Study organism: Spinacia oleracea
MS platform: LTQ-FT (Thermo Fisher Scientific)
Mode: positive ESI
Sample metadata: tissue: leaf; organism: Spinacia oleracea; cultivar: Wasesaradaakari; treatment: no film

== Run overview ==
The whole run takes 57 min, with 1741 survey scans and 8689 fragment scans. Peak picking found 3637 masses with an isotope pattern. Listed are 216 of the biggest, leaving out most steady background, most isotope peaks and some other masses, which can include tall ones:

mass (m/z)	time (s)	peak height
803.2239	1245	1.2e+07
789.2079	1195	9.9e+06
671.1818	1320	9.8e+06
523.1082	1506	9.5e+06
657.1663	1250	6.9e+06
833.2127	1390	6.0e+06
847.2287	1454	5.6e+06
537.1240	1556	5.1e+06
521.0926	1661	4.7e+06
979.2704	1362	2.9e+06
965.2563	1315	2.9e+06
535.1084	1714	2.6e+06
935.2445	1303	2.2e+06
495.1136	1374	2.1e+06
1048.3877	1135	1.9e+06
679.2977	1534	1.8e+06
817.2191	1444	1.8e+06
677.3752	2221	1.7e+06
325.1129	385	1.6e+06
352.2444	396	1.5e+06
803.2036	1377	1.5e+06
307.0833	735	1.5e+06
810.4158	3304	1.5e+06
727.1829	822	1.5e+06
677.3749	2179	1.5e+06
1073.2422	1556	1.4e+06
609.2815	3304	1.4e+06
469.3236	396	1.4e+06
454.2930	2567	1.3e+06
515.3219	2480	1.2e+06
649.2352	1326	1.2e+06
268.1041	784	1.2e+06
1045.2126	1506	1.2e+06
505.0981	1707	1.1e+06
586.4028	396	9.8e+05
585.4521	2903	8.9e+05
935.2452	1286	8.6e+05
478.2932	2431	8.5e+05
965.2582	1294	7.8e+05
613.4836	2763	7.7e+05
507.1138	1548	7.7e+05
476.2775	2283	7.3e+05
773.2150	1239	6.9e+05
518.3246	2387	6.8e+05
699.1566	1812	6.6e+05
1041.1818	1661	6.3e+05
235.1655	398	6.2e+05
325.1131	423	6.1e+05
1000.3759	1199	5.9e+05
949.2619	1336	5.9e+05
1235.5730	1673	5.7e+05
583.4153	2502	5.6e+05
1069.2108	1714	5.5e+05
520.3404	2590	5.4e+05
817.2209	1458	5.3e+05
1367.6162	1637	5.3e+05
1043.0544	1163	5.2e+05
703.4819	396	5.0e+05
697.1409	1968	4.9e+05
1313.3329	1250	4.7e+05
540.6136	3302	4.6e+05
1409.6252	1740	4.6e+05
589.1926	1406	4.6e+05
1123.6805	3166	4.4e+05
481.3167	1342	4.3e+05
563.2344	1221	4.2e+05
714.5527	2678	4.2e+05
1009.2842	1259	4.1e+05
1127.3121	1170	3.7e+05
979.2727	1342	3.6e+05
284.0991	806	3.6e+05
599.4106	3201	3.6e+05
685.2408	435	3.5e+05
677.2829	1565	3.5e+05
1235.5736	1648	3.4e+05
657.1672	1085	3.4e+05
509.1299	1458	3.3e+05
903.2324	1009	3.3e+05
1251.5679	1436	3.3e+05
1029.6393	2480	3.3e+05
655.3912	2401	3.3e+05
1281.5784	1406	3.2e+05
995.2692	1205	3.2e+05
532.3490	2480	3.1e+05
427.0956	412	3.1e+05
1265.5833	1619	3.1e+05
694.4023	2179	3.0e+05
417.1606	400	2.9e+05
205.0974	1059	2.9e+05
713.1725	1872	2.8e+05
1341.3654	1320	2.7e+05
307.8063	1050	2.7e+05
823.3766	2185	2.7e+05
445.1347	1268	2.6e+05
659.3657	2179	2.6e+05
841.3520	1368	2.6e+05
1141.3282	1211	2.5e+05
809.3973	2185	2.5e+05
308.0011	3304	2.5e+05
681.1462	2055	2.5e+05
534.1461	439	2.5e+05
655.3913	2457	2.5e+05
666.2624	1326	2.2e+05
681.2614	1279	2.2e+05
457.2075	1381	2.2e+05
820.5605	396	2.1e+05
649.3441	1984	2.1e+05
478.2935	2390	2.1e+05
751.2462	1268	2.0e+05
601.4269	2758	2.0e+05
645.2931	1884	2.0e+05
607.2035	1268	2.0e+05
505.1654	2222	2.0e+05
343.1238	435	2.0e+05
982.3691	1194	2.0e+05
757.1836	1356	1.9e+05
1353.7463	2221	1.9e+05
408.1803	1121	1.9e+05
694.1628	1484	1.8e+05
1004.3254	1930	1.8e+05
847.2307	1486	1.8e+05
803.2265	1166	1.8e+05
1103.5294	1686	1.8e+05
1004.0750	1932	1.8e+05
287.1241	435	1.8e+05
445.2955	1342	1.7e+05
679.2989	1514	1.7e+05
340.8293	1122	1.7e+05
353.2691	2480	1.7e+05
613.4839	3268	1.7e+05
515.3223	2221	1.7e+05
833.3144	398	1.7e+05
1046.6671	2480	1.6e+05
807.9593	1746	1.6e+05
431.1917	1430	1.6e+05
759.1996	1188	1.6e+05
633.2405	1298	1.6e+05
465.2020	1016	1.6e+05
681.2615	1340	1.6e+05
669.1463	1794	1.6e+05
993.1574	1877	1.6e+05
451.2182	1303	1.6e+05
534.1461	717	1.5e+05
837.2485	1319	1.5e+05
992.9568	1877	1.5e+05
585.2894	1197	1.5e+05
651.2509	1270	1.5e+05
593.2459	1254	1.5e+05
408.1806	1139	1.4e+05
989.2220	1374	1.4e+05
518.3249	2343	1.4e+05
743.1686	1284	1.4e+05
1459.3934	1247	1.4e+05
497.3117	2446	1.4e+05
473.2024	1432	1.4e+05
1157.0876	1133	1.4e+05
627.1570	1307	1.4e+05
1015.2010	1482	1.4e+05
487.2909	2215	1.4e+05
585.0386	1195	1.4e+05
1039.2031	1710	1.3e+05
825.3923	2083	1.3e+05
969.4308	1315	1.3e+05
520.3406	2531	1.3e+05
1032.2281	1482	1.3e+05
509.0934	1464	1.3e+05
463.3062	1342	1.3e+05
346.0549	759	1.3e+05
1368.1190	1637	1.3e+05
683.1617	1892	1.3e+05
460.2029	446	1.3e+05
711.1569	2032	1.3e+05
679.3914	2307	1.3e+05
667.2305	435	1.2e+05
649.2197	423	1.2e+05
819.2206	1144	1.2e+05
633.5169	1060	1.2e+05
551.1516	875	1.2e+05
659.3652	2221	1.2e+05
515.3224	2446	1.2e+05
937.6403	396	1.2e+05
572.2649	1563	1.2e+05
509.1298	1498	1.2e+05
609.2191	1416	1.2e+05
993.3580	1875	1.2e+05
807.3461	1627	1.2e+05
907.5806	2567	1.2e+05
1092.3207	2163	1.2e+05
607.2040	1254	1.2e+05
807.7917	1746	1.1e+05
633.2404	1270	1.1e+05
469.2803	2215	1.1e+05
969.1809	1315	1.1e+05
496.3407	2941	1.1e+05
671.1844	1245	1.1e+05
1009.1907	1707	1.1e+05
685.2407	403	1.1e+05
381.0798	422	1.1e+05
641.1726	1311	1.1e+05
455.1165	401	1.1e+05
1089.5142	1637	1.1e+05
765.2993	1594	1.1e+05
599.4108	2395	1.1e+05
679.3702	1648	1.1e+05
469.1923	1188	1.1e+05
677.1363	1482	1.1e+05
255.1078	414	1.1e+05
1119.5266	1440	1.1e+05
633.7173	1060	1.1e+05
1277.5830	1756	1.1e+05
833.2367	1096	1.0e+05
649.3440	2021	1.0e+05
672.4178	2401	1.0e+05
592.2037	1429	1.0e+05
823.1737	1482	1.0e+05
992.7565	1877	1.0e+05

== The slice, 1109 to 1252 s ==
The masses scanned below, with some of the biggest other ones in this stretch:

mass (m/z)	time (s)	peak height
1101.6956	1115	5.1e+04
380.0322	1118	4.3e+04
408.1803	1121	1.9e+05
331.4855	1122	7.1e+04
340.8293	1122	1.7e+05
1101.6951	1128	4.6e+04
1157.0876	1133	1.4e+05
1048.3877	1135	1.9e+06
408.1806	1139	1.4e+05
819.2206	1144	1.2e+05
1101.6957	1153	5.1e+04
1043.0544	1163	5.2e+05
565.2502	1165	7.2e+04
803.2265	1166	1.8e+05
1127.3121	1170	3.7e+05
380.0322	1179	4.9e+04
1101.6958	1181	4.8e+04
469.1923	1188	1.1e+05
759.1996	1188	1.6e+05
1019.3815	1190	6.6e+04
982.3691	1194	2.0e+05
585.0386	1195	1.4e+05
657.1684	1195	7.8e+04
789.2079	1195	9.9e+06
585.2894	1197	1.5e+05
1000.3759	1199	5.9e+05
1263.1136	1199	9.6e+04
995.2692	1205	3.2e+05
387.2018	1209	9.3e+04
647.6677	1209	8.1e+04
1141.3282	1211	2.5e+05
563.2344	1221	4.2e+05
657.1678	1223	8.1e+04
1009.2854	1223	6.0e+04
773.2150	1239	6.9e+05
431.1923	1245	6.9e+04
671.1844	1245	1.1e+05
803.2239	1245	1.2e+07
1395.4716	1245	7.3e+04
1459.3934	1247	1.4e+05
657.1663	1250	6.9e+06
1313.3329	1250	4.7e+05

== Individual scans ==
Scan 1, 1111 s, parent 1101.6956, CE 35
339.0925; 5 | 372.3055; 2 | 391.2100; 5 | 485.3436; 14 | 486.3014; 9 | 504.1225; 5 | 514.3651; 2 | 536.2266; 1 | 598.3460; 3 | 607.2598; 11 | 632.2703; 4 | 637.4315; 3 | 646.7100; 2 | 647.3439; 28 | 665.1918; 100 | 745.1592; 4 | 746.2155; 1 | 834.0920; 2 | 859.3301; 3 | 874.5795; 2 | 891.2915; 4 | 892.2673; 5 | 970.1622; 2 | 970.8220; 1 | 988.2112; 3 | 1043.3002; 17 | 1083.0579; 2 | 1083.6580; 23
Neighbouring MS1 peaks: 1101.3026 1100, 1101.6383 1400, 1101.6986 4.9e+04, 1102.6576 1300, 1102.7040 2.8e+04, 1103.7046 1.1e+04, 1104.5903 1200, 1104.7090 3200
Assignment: Tentatively Aureobasidin A, CCC(C)C1NC(=O)C2CCCN2C(=O)C(Cc2ccccc2)N(C)C(=O)C(Cc2ccccc2)NC(=O)C(C(C)C)N(C)C(=O)C(C(C)CC)OC(=O)C(C(C)(C)O)N(C)C(=O)C(CC(C)C)NC(=O)C(C(C)C)N(C)C1=O or a related isomer (C60H92N8O11, [M+H]+). Confidence 0.56.
Assigned peaks:
665.1918 C29H29N8O11+

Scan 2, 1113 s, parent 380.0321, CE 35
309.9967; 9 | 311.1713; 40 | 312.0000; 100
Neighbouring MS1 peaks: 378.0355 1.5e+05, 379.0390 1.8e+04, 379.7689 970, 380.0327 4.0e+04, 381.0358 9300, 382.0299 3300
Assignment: Reads as inorganic or metal-containing ion. This scan alone may not settle the call. Confidence 0.78.

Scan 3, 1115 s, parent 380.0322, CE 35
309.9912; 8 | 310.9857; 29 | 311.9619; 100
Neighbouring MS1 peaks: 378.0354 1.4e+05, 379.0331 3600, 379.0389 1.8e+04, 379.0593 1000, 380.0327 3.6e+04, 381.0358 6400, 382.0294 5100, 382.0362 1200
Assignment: Reads as inorganic or metal-containing ion. This scan alone may not settle the call. Confidence 0.78.

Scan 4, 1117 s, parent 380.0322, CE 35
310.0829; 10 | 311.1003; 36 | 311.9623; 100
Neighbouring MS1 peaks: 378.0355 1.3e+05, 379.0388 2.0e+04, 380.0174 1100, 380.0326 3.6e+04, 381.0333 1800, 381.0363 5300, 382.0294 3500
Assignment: Reads as inorganic or metal-containing ion. This scan alone may not settle the call. Confidence 0.78.

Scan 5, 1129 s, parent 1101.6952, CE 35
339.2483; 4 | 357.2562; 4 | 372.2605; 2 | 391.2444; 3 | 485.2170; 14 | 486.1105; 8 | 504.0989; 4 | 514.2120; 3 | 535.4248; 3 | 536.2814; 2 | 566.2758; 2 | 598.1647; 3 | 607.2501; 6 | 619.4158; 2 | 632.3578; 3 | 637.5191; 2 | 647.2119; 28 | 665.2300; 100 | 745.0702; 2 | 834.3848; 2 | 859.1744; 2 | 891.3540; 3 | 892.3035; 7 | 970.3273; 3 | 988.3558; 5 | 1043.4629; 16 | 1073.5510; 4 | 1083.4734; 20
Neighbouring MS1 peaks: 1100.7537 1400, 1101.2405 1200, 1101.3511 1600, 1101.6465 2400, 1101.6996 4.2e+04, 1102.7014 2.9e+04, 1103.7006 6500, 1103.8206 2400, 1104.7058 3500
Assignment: Tentatively Aureobasidin A, CCC(C)C1NC(=O)C2CCCN2C(=O)C(Cc2ccccc2)N(C)C(=O)C(Cc2ccccc2)NC(=O)C(C(C)C)N(C)C(=O)C(C(C)CC)OC(=O)C(C(C)(C)O)N(C)C(=O)C(CC(C)C)NC(=O)C(C(C)C)N(C)C1=O or a related isomer (C60H92N8O11, [M+H]+). Confidence 0.56.
Assigned peaks:
665.2300 C30H33N8O10+
647.2119 C31H31N6O10+

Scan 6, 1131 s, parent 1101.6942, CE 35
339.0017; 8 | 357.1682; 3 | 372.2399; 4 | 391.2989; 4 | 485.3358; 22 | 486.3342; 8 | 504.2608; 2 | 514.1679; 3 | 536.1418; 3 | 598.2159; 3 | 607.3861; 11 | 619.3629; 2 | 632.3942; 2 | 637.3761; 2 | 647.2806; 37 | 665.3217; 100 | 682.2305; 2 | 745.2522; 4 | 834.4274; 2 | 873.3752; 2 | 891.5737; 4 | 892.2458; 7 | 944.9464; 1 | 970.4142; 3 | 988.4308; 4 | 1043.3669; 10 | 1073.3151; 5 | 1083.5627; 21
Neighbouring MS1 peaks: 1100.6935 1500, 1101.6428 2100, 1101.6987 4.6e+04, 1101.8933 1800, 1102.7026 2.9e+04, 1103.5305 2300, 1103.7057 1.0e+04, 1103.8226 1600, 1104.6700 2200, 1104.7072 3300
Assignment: Tentatively Aureobasidin A, CCC(C)C1NC(=O)C2CCCN2C(=O)C(Cc2ccccc2)N(C)C(=O)C(Cc2ccccc2)NC(=O)C(C(C)C)N(C)C(=O)C(C(C)CC)OC(=O)C(C(C)(C)O)N(C)C(=O)C(CC(C)C)NC(=O)C(C(C)C)N(C)C1=O or a related isomer (C60H92N8O11, [M+H]+). Confidence 0.56.

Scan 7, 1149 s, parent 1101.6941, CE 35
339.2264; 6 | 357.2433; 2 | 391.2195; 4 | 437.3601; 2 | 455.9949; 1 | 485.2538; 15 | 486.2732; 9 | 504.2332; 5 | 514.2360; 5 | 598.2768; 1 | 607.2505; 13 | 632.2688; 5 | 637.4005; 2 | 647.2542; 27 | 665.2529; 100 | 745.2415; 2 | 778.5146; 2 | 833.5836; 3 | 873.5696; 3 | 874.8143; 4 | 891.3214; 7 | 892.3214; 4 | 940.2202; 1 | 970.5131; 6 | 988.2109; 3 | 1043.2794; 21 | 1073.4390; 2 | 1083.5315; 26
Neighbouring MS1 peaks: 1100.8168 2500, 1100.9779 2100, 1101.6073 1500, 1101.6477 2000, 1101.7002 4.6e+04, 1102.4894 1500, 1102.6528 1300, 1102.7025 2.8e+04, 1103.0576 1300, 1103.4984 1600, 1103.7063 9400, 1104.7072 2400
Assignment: Tentatively Aureobasidin A, CCC(C)C1NC(=O)C2CCCN2C(=O)C(Cc2ccccc2)N(C)C(=O)C(Cc2ccccc2)NC(=O)C(C(C)C)N(C)C(=O)C(C(C)CC)OC(=O)C(C(C)(C)O)N(C)C(=O)C(CC(C)C)NC(=O)C(C(C)C)N(C)C1=O or a related isomer (C60H92N8O11, [M+H]+). Confidence 0.56.
Assigned peaks:
665.2529 C32H37N6O10+

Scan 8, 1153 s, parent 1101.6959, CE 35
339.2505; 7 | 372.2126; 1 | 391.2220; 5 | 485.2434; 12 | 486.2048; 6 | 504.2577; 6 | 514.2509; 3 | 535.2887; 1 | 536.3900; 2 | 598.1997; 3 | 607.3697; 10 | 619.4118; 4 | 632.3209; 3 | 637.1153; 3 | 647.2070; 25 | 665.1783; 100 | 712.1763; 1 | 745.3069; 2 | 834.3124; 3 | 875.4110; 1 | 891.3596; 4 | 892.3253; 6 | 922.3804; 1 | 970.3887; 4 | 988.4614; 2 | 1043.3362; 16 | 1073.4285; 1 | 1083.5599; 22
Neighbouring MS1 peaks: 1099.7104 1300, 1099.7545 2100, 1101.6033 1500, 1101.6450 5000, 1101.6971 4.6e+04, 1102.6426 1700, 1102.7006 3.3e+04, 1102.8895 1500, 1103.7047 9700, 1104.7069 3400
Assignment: Ion formula probably C60H93N8O11+. Much of the strong signal is not assigned to this ion.

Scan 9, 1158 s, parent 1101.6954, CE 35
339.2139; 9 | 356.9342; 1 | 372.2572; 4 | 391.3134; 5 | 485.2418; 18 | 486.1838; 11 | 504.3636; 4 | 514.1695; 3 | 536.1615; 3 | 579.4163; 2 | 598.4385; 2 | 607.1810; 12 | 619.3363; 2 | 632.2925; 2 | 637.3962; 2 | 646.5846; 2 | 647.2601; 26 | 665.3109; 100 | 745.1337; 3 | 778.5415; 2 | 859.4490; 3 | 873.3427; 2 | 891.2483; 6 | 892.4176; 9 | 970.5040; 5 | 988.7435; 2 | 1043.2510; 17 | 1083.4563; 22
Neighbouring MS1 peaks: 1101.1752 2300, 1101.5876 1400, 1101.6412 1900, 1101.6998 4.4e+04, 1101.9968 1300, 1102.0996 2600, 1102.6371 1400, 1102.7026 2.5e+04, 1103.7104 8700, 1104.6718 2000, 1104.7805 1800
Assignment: Tentatively Aureobasidin A, CCC(C)C1NC(=O)C2CCCN2C(=O)C(Cc2ccccc2)N(C)C(=O)C(Cc2ccccc2)NC(=O)C(C(C)C)N(C)C(=O)C(C(C)CC)OC(=O)C(C(C)(C)O)N(C)C(=O)C(CC(C)C)NC(=O)C(C(C)C)N(C)C1=O or a related isomer (C60H92N8O11, [M+H]+). Confidence 0.56.
Assigned peaks:
607.1810 C28H27N6O10+

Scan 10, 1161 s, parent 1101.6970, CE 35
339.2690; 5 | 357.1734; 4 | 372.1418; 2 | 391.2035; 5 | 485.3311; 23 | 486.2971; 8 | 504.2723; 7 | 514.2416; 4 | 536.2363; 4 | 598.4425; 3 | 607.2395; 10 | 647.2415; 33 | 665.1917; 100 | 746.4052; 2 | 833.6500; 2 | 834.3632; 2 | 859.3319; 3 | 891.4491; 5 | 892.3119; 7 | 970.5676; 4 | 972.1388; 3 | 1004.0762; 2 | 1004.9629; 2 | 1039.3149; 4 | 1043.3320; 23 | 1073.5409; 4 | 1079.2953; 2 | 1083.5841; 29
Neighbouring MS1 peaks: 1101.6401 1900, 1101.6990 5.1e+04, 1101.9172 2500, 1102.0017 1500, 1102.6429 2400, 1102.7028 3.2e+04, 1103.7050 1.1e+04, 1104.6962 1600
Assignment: Tentatively Aureobasidin A, CCC(C)C1NC(=O)C2CCCN2C(=O)C(Cc2ccccc2)N(C)C(=O)C(Cc2ccccc2)NC(=O)C(C(C)C)N(C)C(=O)C(C(C)CC)OC(=O)C(C(C)(C)O)N(C)C(=O)C(CC(C)C)NC(=O)C(C(C)C)N(C)C1=O or a related isomer (C60H92N8O11, [M+H]+). Confidence 0.56.
Assigned peaks:
970.5676 C53H76N7O10+
665.1917 C29H29N8O11+

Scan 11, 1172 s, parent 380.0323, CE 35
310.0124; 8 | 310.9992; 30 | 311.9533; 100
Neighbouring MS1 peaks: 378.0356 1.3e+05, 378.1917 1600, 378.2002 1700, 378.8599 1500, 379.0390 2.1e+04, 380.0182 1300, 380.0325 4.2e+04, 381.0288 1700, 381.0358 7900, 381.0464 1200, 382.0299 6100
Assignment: Reads as inorganic or metal-containing ion. This scan alone may not settle the call. Confidence 0.78.

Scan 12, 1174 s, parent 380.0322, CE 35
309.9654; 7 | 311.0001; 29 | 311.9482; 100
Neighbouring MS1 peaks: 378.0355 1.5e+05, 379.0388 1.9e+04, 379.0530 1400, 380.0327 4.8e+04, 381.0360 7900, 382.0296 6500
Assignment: Reads as inorganic or metal-containing ion. Confidence 0.80.

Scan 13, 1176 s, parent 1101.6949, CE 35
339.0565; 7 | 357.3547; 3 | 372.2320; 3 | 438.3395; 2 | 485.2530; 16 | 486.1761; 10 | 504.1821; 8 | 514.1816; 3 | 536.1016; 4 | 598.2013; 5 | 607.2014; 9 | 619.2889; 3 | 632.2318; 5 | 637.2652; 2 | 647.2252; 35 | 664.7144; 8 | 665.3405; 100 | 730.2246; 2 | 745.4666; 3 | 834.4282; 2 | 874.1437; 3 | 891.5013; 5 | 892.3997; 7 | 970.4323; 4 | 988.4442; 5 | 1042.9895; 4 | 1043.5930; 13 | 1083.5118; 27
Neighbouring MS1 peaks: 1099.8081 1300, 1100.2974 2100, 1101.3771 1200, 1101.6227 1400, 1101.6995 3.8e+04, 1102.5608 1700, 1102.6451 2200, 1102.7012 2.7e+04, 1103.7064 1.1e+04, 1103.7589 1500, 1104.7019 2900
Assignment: Tentatively Aureobasidin A, CCC(C)C1NC(=O)C2CCCN2C(=O)C(Cc2ccccc2)N(C)C(=O)C(Cc2ccccc2)NC(=O)C(C(C)C)N(C)C(=O)C(C(C)CC)OC(=O)C(C(C)(C)O)N(C)C(=O)C(CC(C)C)NC(=O)C(C(C)C)N(C)C1=O or a related isomer (C60H92N8O11, [M+H]+). Confidence 0.52.
Chance of each structure for C60H92N8O11 [M+H]+:
0.34 Aureobasidin A, CCC(C)C1NC(=O)C2CCCN2C(=O)C(Cc2ccccc2)N(C)C(=O)C(Cc2ccccc2)NC(=O)C(C(C)C)N(C)C(=O)C(C(C)CC)OC(=O)C(C(C)(C)O)N(C)C(=O)C(CC(C)C)NC(=O)C(C(C)C)N(C)C1=O
0.66 none of these
Assigned peaks:
891.5013 C46H67N8O10+
607.2014 C30H31N4O10+

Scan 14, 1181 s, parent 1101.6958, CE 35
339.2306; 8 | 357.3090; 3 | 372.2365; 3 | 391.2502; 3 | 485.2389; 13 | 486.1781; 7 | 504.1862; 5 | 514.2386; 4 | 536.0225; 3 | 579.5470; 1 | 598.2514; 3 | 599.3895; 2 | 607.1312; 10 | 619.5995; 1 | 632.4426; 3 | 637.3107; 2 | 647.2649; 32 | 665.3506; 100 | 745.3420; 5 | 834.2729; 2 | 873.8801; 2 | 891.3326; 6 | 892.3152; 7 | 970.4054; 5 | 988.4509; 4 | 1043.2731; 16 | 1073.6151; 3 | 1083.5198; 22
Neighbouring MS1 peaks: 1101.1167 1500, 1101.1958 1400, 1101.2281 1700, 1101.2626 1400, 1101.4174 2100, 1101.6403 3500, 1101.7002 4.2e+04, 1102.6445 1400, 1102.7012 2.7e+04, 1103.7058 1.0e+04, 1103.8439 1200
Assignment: Tentatively Aureobasidin A, CCC(C)C1NC(=O)C2CCCN2C(=O)C(Cc2ccccc2)N(C)C(=O)C(Cc2ccccc2)NC(=O)C(C(C)C)N(C)C(=O)C(C(C)CC)OC(=O)C(C(C)(C)O)N(C)C(=O)C(CC(C)C)NC(=O)C(C(C)C)N(C)C1=O or a related isomer (C60H92N8O11, [M+H]+). Confidence 0.56.
Assigned peaks:
745.3420 C40H49N4O10+

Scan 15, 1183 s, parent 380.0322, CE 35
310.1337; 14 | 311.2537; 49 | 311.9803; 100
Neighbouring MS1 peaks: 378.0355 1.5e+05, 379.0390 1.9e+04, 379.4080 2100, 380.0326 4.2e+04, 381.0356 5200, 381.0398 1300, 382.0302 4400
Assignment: Reads as inorganic or metal-containing ion. This scan alone may not settle the call. Confidence 0.78.

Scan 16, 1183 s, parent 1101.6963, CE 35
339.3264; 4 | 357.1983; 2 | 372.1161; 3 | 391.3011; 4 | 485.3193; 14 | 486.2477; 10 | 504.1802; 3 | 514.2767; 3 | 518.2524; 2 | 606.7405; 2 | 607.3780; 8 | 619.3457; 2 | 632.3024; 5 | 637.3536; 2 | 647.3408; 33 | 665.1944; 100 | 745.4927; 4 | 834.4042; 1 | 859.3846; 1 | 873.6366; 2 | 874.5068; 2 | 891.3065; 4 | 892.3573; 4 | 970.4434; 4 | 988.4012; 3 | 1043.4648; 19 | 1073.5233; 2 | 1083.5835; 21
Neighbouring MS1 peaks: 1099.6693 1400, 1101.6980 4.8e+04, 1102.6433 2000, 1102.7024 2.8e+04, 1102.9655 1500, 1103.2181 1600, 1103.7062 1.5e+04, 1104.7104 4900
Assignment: Tentatively Aureobasidin A, CCC(C)C1NC(=O)C2CCCN2C(=O)C(Cc2ccccc2)N(C)C(=O)C(Cc2ccccc2)NC(=O)C(C(C)C)N(C)C(=O)C(C(C)CC)OC(=O)C(C(C)(C)O)N(C)C(=O)C(CC(C)C)NC(=O)C(C(C)C)N(C)C1=O or a related isomer (C60H92N8O11, [M+H]+). Confidence 0.56.
Assigned peaks:
665.1944 C29H29N8O11+

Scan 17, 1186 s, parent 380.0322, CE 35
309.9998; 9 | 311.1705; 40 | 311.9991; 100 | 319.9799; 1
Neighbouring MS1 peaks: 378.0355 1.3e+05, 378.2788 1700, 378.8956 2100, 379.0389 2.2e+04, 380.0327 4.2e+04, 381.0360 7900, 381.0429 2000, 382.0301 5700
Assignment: Reads as inorganic or metal-containing ion. This scan alone may not settle the call. Confidence 0.78.

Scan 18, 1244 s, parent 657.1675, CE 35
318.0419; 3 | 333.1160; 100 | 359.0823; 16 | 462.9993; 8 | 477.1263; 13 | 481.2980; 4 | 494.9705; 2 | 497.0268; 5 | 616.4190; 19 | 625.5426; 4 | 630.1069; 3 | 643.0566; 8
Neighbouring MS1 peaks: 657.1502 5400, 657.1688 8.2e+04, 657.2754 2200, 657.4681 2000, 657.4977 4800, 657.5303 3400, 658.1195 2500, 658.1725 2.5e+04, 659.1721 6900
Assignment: Tentatively Patuletin 3-gentiobioside, COc1c(O)cc2oc(-c3ccc(O)c(O)c3)c(OC3OC(COC4OC(CO)C(O)C(O)C4O)C(O)C(O)C3O)c(=O)c2c1O or a related isomer (C28H32O18, [M+H]+). This scan alone may not settle the call. Confidence 0.67.
Chance of each structure for C28H32O18 [M+H]+:
0.24 Patuletin 3-gentiobioside, COc1c(O)cc2oc(-c3ccc(O)c(O)c3)c(OC3OC(COC4OC(CO)C(O)C(O)C4O)C(O)C(O)C3O)c(=O)c2c1O
0.76 none of these
Assigned peaks:
477.1263 C19H25O14+
462.9993 C15H11O17+
359.0823 C11H19O13+
333.1160 C14H21O9+

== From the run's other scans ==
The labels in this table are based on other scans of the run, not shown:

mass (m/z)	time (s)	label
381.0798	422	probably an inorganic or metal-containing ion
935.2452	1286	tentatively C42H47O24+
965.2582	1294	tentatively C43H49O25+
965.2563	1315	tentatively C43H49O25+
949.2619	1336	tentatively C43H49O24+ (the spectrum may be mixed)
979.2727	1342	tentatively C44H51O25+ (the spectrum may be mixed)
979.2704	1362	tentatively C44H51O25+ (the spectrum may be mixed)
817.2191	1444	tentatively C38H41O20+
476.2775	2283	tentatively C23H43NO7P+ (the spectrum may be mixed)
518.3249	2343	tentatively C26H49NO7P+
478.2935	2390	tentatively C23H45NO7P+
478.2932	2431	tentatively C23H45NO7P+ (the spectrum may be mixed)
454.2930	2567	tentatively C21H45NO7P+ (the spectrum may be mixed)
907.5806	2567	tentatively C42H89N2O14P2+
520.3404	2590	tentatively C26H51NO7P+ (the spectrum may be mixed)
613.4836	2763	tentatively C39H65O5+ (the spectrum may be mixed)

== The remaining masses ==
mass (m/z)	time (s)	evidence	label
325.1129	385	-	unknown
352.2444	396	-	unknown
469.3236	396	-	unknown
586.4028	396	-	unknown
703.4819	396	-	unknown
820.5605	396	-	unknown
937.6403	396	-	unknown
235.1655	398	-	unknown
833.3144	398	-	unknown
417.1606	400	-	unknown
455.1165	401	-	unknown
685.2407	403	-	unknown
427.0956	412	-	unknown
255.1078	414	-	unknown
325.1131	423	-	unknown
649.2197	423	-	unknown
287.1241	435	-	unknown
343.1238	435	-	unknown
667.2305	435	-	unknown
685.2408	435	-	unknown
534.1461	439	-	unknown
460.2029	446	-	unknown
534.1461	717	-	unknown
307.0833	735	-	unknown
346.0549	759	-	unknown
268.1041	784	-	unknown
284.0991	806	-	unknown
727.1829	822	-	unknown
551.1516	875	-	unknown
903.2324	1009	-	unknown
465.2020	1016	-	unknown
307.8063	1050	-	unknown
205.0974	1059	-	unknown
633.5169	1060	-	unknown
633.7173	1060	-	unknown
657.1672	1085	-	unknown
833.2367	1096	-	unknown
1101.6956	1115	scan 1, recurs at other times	tentatively Aureobasidin A or an isomer, C60H92N8O11 [M+H]+ (perhaps background, or a peak's tail)
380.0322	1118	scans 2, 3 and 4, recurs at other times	probably an inorganic or metal-containing ion (perhaps background, or a peak's tail)
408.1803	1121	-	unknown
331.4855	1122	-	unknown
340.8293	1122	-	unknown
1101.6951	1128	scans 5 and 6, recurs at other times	tentatively Aureobasidin A or an isomer, C60H92N8O11 [M+H]+ (perhaps background, or a peak's tail)
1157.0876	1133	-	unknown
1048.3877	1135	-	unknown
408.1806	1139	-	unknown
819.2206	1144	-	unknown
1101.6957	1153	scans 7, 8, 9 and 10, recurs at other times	tentatively Aureobasidin A or an isomer, C60H92N8O11 [M+H]+ (perhaps background, or a peak's tail)
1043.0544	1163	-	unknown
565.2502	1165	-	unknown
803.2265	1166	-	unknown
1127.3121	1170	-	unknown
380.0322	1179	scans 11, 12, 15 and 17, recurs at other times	probably an inorganic or metal-containing ion (perhaps background, or a peak's tail)
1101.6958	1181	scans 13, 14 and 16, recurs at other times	tentatively Aureobasidin A or an isomer, C60H92N8O11 [M+H]+ (perhaps background, or a peak's tail)
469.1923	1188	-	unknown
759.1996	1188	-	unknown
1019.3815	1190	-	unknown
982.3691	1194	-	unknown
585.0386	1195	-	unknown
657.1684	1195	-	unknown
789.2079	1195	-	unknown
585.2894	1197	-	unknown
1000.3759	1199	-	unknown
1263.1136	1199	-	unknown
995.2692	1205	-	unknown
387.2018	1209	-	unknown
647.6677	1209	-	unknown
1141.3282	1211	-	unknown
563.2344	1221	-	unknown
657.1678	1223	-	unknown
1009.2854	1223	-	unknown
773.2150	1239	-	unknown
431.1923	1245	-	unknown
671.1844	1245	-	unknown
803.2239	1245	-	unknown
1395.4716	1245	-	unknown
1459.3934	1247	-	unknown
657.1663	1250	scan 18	tentatively Patuletin 3-gentiobioside or an isomer, C28H32O18 [M+H]+
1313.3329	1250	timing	probably [2M+H]+ of the molecule that gives 657.1663 (tentatively Patuletin 3-gentiobioside or an isomer)
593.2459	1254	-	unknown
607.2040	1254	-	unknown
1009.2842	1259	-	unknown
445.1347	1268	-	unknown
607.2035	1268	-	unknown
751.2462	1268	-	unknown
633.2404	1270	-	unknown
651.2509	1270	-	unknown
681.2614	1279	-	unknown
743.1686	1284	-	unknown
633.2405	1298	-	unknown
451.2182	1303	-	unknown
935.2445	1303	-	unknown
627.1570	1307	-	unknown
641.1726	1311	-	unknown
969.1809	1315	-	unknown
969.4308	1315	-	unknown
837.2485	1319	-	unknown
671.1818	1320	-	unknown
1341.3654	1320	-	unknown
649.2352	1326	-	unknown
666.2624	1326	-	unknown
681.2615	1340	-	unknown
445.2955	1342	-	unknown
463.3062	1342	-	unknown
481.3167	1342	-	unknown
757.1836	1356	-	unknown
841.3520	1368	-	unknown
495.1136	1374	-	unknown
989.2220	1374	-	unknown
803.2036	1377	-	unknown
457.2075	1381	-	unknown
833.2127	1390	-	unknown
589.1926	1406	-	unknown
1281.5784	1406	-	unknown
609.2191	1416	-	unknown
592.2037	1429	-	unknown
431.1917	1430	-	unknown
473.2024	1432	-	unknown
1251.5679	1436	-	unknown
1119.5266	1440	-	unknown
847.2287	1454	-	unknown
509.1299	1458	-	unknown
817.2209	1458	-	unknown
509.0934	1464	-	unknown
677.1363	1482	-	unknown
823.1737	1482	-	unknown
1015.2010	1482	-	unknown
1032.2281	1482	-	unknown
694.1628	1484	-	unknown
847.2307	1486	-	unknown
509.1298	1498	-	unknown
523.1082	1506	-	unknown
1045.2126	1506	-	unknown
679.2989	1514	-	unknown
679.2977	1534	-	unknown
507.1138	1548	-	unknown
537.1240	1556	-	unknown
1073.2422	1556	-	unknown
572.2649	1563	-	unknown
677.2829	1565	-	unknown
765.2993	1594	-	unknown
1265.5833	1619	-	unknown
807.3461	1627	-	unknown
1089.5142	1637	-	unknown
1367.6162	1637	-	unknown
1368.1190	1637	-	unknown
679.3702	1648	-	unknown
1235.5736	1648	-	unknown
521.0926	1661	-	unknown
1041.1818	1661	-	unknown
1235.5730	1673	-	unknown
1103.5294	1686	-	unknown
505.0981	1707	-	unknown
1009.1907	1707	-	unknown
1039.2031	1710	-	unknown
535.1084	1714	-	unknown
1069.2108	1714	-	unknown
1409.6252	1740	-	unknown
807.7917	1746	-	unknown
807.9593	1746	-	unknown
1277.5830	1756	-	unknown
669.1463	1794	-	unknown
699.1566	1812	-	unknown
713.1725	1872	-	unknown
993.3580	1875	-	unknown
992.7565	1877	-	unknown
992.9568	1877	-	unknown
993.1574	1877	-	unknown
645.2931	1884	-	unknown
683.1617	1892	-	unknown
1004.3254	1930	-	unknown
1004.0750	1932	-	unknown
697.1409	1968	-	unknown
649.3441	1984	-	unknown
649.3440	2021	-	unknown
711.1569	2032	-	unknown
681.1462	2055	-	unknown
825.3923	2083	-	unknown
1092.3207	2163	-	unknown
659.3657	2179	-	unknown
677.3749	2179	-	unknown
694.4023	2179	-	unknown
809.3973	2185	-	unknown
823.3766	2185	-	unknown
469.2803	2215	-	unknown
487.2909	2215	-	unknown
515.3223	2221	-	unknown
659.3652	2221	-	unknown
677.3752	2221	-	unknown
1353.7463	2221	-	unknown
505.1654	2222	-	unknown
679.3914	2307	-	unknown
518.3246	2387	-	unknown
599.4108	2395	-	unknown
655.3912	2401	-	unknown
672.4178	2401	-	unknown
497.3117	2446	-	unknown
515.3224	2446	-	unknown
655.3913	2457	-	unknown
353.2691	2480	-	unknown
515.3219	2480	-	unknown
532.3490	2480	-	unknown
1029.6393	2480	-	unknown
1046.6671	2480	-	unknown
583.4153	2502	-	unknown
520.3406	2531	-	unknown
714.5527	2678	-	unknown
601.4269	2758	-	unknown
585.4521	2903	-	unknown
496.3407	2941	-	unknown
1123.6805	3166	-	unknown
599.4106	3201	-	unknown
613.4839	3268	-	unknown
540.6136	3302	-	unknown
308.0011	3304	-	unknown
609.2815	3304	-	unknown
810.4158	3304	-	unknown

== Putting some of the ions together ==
- At 1250 s, 2 masses probably come from one molecule, tentatively Patuletin 3-gentiobioside or an isomer (C28H32O18): 657.1663 [M+H]+ and 1313.3329 [2M+H]+.